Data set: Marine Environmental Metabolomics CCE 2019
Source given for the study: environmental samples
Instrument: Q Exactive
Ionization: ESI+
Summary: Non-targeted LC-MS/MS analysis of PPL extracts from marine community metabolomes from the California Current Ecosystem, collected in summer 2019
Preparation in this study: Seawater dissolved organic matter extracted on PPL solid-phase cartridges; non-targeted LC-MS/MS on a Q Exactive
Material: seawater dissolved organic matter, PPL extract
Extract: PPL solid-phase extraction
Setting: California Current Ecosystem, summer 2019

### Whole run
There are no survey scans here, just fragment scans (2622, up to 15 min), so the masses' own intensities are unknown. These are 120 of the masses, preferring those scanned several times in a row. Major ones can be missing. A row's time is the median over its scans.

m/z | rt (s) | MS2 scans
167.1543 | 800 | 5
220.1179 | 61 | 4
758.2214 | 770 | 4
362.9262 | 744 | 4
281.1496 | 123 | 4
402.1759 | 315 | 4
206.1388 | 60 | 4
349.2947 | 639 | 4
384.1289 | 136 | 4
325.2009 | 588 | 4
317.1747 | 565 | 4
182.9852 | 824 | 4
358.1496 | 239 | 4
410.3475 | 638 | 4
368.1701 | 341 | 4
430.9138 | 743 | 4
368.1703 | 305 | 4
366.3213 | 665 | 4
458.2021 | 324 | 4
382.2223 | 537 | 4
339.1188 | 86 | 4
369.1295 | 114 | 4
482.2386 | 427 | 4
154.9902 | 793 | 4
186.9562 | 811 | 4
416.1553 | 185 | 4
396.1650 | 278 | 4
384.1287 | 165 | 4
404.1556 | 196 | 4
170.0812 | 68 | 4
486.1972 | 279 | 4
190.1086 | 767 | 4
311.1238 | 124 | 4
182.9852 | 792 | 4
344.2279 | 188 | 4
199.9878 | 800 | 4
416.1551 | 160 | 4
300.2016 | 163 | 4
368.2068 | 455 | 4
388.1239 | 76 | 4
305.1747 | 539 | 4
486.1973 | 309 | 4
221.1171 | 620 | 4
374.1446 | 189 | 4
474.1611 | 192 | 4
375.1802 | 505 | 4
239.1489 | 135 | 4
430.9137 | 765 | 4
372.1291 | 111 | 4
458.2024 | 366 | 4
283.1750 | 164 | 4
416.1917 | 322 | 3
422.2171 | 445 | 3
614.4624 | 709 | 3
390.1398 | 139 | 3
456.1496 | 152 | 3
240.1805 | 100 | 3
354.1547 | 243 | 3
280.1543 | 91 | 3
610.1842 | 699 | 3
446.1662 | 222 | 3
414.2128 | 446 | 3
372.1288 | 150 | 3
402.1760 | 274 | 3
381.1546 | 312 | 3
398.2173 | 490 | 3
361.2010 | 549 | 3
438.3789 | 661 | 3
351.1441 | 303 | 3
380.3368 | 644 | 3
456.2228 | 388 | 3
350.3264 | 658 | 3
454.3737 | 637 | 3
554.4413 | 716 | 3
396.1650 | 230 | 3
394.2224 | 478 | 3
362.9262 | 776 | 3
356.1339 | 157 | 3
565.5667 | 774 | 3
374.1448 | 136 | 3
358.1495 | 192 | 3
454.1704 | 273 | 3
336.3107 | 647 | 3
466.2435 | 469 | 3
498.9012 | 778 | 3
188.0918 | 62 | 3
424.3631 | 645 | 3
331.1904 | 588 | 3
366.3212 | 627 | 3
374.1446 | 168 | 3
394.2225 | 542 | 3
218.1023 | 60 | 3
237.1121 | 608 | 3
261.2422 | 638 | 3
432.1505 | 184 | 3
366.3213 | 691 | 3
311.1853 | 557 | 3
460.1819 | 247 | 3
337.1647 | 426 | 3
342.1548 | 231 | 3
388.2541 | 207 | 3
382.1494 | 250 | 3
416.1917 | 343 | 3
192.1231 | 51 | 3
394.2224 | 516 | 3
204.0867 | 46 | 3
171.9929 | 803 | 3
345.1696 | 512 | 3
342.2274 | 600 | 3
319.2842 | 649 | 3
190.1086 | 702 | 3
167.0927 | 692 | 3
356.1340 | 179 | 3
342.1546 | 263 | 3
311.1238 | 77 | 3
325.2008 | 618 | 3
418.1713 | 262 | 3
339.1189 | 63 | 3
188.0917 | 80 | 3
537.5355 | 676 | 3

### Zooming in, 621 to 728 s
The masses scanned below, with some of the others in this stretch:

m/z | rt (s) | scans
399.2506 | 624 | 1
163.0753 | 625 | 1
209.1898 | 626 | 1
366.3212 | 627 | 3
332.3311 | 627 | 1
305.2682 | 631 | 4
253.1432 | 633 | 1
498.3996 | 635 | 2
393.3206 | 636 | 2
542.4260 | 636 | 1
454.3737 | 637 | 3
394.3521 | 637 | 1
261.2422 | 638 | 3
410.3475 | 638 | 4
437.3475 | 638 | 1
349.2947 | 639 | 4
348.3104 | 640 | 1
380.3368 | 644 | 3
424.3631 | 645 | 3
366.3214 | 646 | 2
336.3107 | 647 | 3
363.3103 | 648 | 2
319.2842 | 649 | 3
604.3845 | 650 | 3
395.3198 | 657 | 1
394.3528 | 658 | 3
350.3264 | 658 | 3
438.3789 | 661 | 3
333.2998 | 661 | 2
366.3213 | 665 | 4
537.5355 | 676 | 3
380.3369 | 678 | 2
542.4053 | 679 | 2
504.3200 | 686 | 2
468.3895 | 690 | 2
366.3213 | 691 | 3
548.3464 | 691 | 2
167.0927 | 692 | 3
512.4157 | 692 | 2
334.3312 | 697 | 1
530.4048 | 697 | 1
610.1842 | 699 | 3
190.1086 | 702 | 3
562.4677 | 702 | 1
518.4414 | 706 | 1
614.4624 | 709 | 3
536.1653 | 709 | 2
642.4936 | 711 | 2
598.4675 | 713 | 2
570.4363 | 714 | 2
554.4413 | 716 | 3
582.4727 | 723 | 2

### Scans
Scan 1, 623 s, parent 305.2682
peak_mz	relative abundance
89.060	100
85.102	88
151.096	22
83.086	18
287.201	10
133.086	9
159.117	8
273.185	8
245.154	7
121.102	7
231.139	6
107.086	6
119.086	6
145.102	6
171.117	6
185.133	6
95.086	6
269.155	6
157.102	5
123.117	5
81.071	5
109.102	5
Ion C17H37O4+, likely [M+H]+ of C17H36O4; structure open. (p = 0.98). Likely class: Organooxygen compounds.
Peak assignments:
  m/z 81.071 C6H9+
  m/z 83.086 C6H11+
  m/z 85.102 C6H13+
  m/z 95.086 C7H11+
  m/z 107.086 C8H11+
  m/z 109.102 C8H13+
  m/z 119.086 C9H11+
  m/z 121.102 C9H13+
  m/z 123.117 C9H15+
  m/z 151.096 C6H15O4+

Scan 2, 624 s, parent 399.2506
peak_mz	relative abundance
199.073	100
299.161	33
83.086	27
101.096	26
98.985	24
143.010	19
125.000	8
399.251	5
Tri(butoxyethyl)phosphate, CCCCOCCOP(=O)(OCCOCCCC)OCCOCCCC; C18H39O7P, [M+H]+. No standard was run. (p = 0.90).
Peak assignments:
  m/z 83.086 C6H11+
  m/z 98.985 H4O4P+
  m/z 101.096 C6H13O+
  m/z 125.000 C2H6O4P+
  m/z 143.010 C2H8O5P+
  m/z 199.073 C6H16O5P+
  m/z 399.251 precursor
Chance of each structure for C18H39O7P [M+H]+:
  Tri(butoxyethyl)phosphate, CCCCOCCOP(=O)(OCCOCCCC)OCCOCCCC: 90%
  other: 10%

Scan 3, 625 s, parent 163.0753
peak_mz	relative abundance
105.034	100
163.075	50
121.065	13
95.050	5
The ion is C10H11O2+. (p = 1.00).
Peak assignments:
  m/z 95.050 C6H7O+ (loss of C4H4O)
  m/z 105.034 C7H5O+ (loss of C3H6O)
  m/z 121.065 C8H9O+ (loss of C2H2O)
  m/z 163.075 precursor

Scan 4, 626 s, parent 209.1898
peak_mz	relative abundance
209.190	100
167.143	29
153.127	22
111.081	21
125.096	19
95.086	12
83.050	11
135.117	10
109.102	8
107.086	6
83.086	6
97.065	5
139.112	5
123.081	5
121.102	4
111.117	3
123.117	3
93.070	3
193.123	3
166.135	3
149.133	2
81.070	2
The ion is C14H25O+. (p = 1.00).
Peak assignments:
  m/z 81.070 C6H9+
  m/z 83.050 C5H7O+
  m/z 83.086 C6H11+
  m/z 93.070 C7H9+
  m/z 95.086 C7H11+
  m/z 97.065 C6H9O+
  m/z 107.086 C8H11+
  m/z 109.102 C8H13+
  m/z 111.081 C7H11O+ (loss of C7H14)
  m/z 111.117 C8H15+ (loss of C6H10O)
  m/z 121.102 C9H13+ (loss of C5H12O)
  m/z 123.081 C8H11O+ (loss of C6H14)
  m/z 123.117 C9H15+ (loss of C5H10O)
  m/z 125.096 C8H13O+ (loss of C6H12)
  m/z 135.117 C10H15+ (loss of C4H10O)
  m/z 139.112 C9H15O+ (loss of C5H10)
  m/z 149.133 C11H17+ (loss of C3H8O)
  m/z 153.127 C10H17O+ (loss of C4H8)
  m/z 167.143 C11H19O+ (loss of C3H6)
  m/z 209.190 precursor
Chance of each structure for C14H26O2 [M+H-H2O]+:
  2,4,7,9-Tetramethyl-5-decyne-4,7-diol, CC(C)CC(C)(O)C#CC(C)(O)CC(C)C: 20%
  other: 80%

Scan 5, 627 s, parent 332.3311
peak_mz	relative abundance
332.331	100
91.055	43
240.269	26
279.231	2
[M]+ of C23H42N: Benzyl-dimethyl-tetradecylammonium, CCCCCCCCCCCCCC[N+](C)(C)Cc1ccccc1, or an isomer much like it. (p = 0.97).
Peak assignments:
  m/z 91.055 C7H7+
  m/z 240.269 C16H34N+ (loss of C7H8)
  m/z 332.331 precursor

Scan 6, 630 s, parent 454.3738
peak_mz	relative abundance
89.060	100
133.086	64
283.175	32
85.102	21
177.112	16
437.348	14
Tentatively CCCCCCCCCCCOCCOCCOCCOCCOCCOCCO or a related isomer (C23H48O7, [M+NH4]+). (p = 0.66).
Peak assignments:
  m/z 85.102 C6H13+
  m/z 89.060 C4H9O2+
  m/z 133.086 C6H13O3+
  m/z 177.112 C8H17O4+
  m/z 283.175 C12H27O7+
  m/z 437.348 C23H49O7+ (loss of NH3)

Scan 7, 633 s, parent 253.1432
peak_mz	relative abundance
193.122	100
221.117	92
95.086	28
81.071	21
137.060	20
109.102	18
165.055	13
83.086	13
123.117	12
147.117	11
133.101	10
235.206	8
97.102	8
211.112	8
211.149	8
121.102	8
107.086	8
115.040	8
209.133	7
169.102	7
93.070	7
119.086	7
Ion C14H21O4+, likely [M+H]+ of C14H20O4; structure open. (p = 0.91).
Peak assignments:
  m/z 81.071 C6H9+
  m/z 83.086 C6H11+
  m/z 93.070 C7H9+
  m/z 95.086 C7H11+
  m/z 97.102 C7H13+
  m/z 107.086 C8H11+
  m/z 109.102 C8H13+
  m/z 115.040 C5H7O3+
  m/z 119.086 C9H11+
  m/z 121.102 C9H13+
  m/z 123.117 C9H15+
  m/z 133.101 C10H13+
  m/z 137.060 C8H9O2+
  m/z 147.117 C11H15+
  m/z 165.055 C9H9O3+ (loss of C5H12O)
  m/z 169.102 C13H13+
  m/z 193.122 C12H17O2+ (loss of C2H4O2)
  m/z 221.117 C13H17O3+ (loss of CH4O)
Chance of each structure for C14H20O4 [M+H]+:
  COC(=O)CCC(=O)C1=C(C)C(=O)CCC1(C)C (in silico): 9%
  COC(=O)C1(C)CC2C(=O)CC1(C)C(=O)C2(C)C: 7%
  other: 84%

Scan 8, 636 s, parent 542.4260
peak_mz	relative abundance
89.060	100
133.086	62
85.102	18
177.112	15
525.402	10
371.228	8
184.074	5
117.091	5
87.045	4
Level 3: related to the [M+NH4]+ ion of Polidocanol, CCCCCCCCCCCCOCCOCCOCCOCCOCCOCCOCCOCCOCCO, with -C3H6O (-58.0419 Da). So [M+NH4]+ of C27H56O9. The scaffold is a hypothesis.
Peak assignments:
  m/z 85.102 C6H13+
  m/z 87.045 C4H7O2+
  m/z 89.060 C4H9O2+
  m/z 117.091 C6H13O2+
  m/z 133.086 C6H13O3+
  m/z 177.112 C8H17O4+
  m/z 371.228 C16H35O9+
  m/z 525.402 C27H57O9+ (loss of NH3)

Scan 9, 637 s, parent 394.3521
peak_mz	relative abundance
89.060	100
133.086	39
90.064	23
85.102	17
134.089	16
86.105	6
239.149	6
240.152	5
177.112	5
Ion C21H48NO5+, likely [M+NH4]+ of C21H44O5; structure open. (p = 0.96).
Peak assignments:
  m/z 85.102 C6H13+
Chance of each structure for C21H44O5 [M+NH4]+:
  2-[2-[2-(2-tridecoxyethoxy)ethoxy]ethoxy]ethanol, CCCCCCCCCCCCCOCCOCCOCCOCCO: 49%
  other: 51%

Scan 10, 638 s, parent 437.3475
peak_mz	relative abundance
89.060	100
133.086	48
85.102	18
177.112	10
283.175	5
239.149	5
Comes out with scan 6, and together they fit one molecule, C23H48O7, as [M+NH4]+ there and [M+H]+ here. That would make the ion C23H49O7+.
Peak assignments:
  m/z 85.102 C6H13+
  m/z 89.060 C4H9O2+
  m/z 133.086 C6H13O3+
  m/z 177.112 C8H17O4+
  m/z 239.149 C10H23O6+
  m/z 283.175 C12H27O7+

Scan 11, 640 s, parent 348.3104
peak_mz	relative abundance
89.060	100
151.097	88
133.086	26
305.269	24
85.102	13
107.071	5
Tentative composition C19H42NO4+. (p = 0.62).
Peak assignments:
  m/z 85.102 C6H13+
  m/z 107.071 C4H11O3+
  m/z 151.097 C6H15O4+
  m/z 305.269 C17H37O4+ (loss of C2H5N)

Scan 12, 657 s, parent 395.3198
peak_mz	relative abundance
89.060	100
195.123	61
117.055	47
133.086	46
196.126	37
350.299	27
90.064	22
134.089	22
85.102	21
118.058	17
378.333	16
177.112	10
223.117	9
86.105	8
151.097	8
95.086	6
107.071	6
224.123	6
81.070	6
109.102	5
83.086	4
Ion C20H44NO6+, likely [M+NH4]+ of C20H40O6; structure open. The selected precursor is its M+1 isotope peak. (p = 0.83)

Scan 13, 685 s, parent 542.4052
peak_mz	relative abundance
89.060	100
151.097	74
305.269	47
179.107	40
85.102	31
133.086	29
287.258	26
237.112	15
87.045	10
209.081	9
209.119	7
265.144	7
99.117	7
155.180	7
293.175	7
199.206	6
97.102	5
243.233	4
Ion C30H56NO7+, likely [M+NH4]+ of C30H52O7; structure open. (p = 0.96).
Peak assignments:
  m/z 85.102 C6H13+
  m/z 87.045 C4H7O2+
  m/z 97.102 C7H13+
  m/z 99.117 C7H15+
  m/z 151.097 C6H15O4+
  m/z 155.180 C11H23+
  m/z 179.107 C11H15O2+
  m/z 199.206 C13H27O+
  m/z 209.081 C11H13O4+
  m/z 209.119 C12H17O3+
  m/z 237.112 C13H17O4+
  m/z 243.233 C15H31O2+
  m/z 265.144 C15H21O4+
  m/z 287.258 C17H35O3+
  m/z 293.175 C17H25O4+

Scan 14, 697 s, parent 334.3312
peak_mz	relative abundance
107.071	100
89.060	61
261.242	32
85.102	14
The ion is C19H44NO3+. (p = 0.96).
Peak assignments:
  m/z 85.102 C6H13+
  m/z 107.071 C4H11O3+

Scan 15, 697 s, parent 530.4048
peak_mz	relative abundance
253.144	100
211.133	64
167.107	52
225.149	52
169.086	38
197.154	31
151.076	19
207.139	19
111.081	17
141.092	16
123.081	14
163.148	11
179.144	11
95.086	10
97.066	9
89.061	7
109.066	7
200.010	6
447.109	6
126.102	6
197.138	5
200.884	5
Small ions: 141.092 C8H13O2+, 123.081 C8H11O+, 111.081 C7H11O+, 109.066 C7H9O+, 95.086 C7H11+, 89.061 C4H9O2+. Formula: undetermined. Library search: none.

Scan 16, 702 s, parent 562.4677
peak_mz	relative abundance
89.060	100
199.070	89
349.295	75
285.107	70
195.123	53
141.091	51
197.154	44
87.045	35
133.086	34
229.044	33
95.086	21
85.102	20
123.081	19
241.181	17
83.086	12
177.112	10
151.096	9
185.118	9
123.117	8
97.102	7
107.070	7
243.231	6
The ion is C31H64NO7+. (p = 0.99).
Peak assignments:
  m/z 83.086 C6H11+
  m/z 85.102 C6H13+
  m/z 87.045 C4H7O2+
  m/z 95.086 C7H11+
  m/z 97.102 C7H13+
  m/z 107.070 C4H11O3+
  m/z 123.081 C8H11O+
  m/z 123.117 C9H15+
  m/z 141.091 C8H13O2+
  m/z 151.096 C6H15O4+
  m/z 185.118 C10H17O3+
  m/z 195.123 C8H19O5+
  m/z 197.154 C12H21O2+
  m/z 241.181 C14H25O3+
  m/z 349.295 C19H41O5+

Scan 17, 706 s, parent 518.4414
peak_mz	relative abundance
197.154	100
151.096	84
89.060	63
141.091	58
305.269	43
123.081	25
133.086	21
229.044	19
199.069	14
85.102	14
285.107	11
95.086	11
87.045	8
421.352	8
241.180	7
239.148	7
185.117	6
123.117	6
Ion C29H60NO6+, likely [M+NH4]+ of C29H56O6; structure open. (p = 0.99).
Peak assignments:
  m/z 85.102 C6H13+
  m/z 87.045 C4H7O2+
  m/z 95.086 C7H11+
  m/z 123.081 C8H11O+
  m/z 123.117 C9H15+
  m/z 141.091 C8H13O2+
  m/z 151.096 C6H15O4+
  m/z 185.117 C10H17O3+
  m/z 197.154 C12H21O2+
  m/z 241.180 C14H25O3+
  m/z 305.269 C17H37O4+

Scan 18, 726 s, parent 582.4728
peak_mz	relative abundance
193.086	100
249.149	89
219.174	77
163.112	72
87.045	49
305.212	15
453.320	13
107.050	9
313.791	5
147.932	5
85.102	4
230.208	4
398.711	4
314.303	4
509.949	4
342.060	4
Ion C34H64NO6+, likely [M+NH4]+ of C34H60O6; structure open. (p = 0.99).
Peak assignments:
  m/z 85.102 C6H13+
  m/z 87.045 C4H7O2+
  m/z 107.050 C7H7O+
  m/z 163.112 C11H15O+
  m/z 193.086 C11H13O3+
  m/z 219.174 C15H23O+
  m/z 249.149 C15H21O3+
  m/z 305.212 C19H29O3+
Chance of each structure for C34H60O6 [M+NH4]+:
  CCCCCCCCCCCOCCOCCOCCOC(=O)CCc1cc(C(C)(C)C)c(O)c(C(C)(C)C)c1 (in silico): 15%
  other: 85%

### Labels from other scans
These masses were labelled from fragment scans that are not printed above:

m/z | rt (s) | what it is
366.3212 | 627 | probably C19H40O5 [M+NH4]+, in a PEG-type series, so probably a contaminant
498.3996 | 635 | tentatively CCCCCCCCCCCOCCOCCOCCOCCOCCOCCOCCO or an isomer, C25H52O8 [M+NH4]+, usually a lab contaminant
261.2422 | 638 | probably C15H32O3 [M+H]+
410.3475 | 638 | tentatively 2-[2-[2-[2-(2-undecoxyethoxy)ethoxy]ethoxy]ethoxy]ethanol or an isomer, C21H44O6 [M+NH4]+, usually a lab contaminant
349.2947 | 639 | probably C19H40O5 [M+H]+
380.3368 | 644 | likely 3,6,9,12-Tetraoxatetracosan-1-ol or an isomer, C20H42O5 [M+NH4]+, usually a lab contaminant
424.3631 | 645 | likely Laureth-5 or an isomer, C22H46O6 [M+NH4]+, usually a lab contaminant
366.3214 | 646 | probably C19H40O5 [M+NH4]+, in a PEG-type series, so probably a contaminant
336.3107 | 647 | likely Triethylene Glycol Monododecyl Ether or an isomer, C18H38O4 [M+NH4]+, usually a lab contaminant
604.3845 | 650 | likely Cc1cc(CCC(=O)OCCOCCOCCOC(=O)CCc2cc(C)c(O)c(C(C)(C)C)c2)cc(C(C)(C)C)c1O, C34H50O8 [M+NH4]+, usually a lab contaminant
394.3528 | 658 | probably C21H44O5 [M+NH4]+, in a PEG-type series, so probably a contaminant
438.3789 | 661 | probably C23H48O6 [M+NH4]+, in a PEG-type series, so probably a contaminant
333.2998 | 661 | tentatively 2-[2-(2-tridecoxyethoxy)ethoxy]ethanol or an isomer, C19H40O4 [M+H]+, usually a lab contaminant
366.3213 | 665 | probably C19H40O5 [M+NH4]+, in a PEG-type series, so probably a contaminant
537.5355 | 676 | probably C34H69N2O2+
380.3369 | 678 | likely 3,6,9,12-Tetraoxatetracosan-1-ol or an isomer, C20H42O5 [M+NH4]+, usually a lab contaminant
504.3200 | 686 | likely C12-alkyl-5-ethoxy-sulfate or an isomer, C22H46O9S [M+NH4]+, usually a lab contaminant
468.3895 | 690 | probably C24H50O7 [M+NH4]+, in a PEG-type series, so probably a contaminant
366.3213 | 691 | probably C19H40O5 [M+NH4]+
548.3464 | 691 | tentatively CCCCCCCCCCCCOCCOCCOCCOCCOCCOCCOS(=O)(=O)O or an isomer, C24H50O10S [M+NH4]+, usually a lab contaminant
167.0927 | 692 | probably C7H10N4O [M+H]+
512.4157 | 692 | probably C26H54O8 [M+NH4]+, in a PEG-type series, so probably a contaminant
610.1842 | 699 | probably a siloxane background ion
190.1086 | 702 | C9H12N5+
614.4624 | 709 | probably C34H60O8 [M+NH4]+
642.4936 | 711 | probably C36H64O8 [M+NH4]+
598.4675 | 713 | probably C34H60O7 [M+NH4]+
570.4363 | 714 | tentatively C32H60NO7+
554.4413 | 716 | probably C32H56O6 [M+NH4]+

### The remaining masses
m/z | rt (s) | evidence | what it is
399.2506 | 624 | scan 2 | Tri(butoxyethyl)phosphate, C18H39O7P [M+H]+, usually a lab contaminant
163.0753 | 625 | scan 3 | C10H11O2+
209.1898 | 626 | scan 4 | C14H25O+
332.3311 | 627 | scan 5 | Benzyl-dimethyl-tetradecylammonium or an isomer, C23H42N [M]+, usually a lab contaminant
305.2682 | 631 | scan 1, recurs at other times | probably C17H36O4 [M+H]+ (perhaps background, or a peak's tail)
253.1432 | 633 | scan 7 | probably C14H20O4 [M+H]+
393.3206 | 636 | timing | probably [M+H]+ of the molecule that gives 410.3475 (C21H44O6), usually a lab contaminant
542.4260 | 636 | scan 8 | probably C27H56O9 [M+NH4]+, in a PEG-type series, so probably a contaminant
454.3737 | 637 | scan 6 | tentatively CCCCCCCCCCCOCCOCCOCCOCCOCCOCCO or an isomer, C23H48O7 [M+NH4]+, usually a lab contaminant
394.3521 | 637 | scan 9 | probably C21H44O5 [M+NH4]+, in a PEG-type series, so probably a contaminant
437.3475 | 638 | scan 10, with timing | probably [M+H]+ of the molecule that gives 454.3737 (tentatively CCCCCCCCCCCOCCOCCOCCOCCOCCOCCO or an isomer), usually a lab contaminant
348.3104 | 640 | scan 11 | tentatively C19H42NO4+
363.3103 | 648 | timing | probably [M+H]+ of the molecule that gives 380.3368 (likely 3,6,9,12-Tetraoxatetracosan-1-ol or an isomer), usually a lab contaminant
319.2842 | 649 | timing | probably [M+H]+ of the molecule that gives 336.3107 (likely Triethylene Glycol Monododecyl Ether or an isomer), usually a lab contaminant
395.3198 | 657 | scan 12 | perhaps an isotope peak of C20H44NO6+
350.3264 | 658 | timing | probably [M+NH4]+ of the molecule that gives 333.2998 (tentatively 2-[2-(2-tridecoxyethoxy)ethoxy]ethanol or an isomer), usually a lab contaminant
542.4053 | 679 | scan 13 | probably C30H52O7 [M+NH4]+
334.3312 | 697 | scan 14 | C19H44NO3+
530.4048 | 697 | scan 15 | unknown
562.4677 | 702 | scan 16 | C31H64NO7+
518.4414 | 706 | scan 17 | probably C29H56O6 [M+NH4]+
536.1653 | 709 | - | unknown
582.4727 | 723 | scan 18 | probably C34H60O6 [M+NH4]+

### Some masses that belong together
- At 637 s, 2 masses probably come from one molecule, tentatively CCCCCCCCCCCOCCOCCOCCOCCOCCOCCO or an isomer (C23H48O7), usually a lab contaminant: 454.3737 [M+NH4]+ and 437.3475 [M+H]+.
- At 638 s, 2 masses probably come from one molecule, tentatively 2-[2-[2-[2-(2-undecoxyethoxy)ethoxy]ethoxy]ethoxy]ethanol or an isomer (C21H44O6), usually a lab contaminant: 410.3475 [M+NH4]+ and 393.3206 [M+H]+.
- At 644 s, 2 masses probably come from one molecule, likely 3,6,9,12-Tetraoxatetracosan-1-ol or an isomer (C20H42O5), usually a lab contaminant: 380.3368 [M+NH4]+ and 363.3103 [M+H]+.
- At 647 s, 2 masses probably come from one molecule, likely Triethylene Glycol Monododecyl Ether or an isomer (C18H38O4), usually a lab contaminant: 336.3107 [M+NH4]+ and 319.2842 [M+H]+.
- At 661 s, 2 masses probably come from one molecule, tentatively 2-[2-(2-tridecoxyethoxy)ethoxy]ethanol or an isomer (C19H40O4), usually a lab contaminant: 333.2998 [M+H]+ and 350.3264 [M+NH4]+.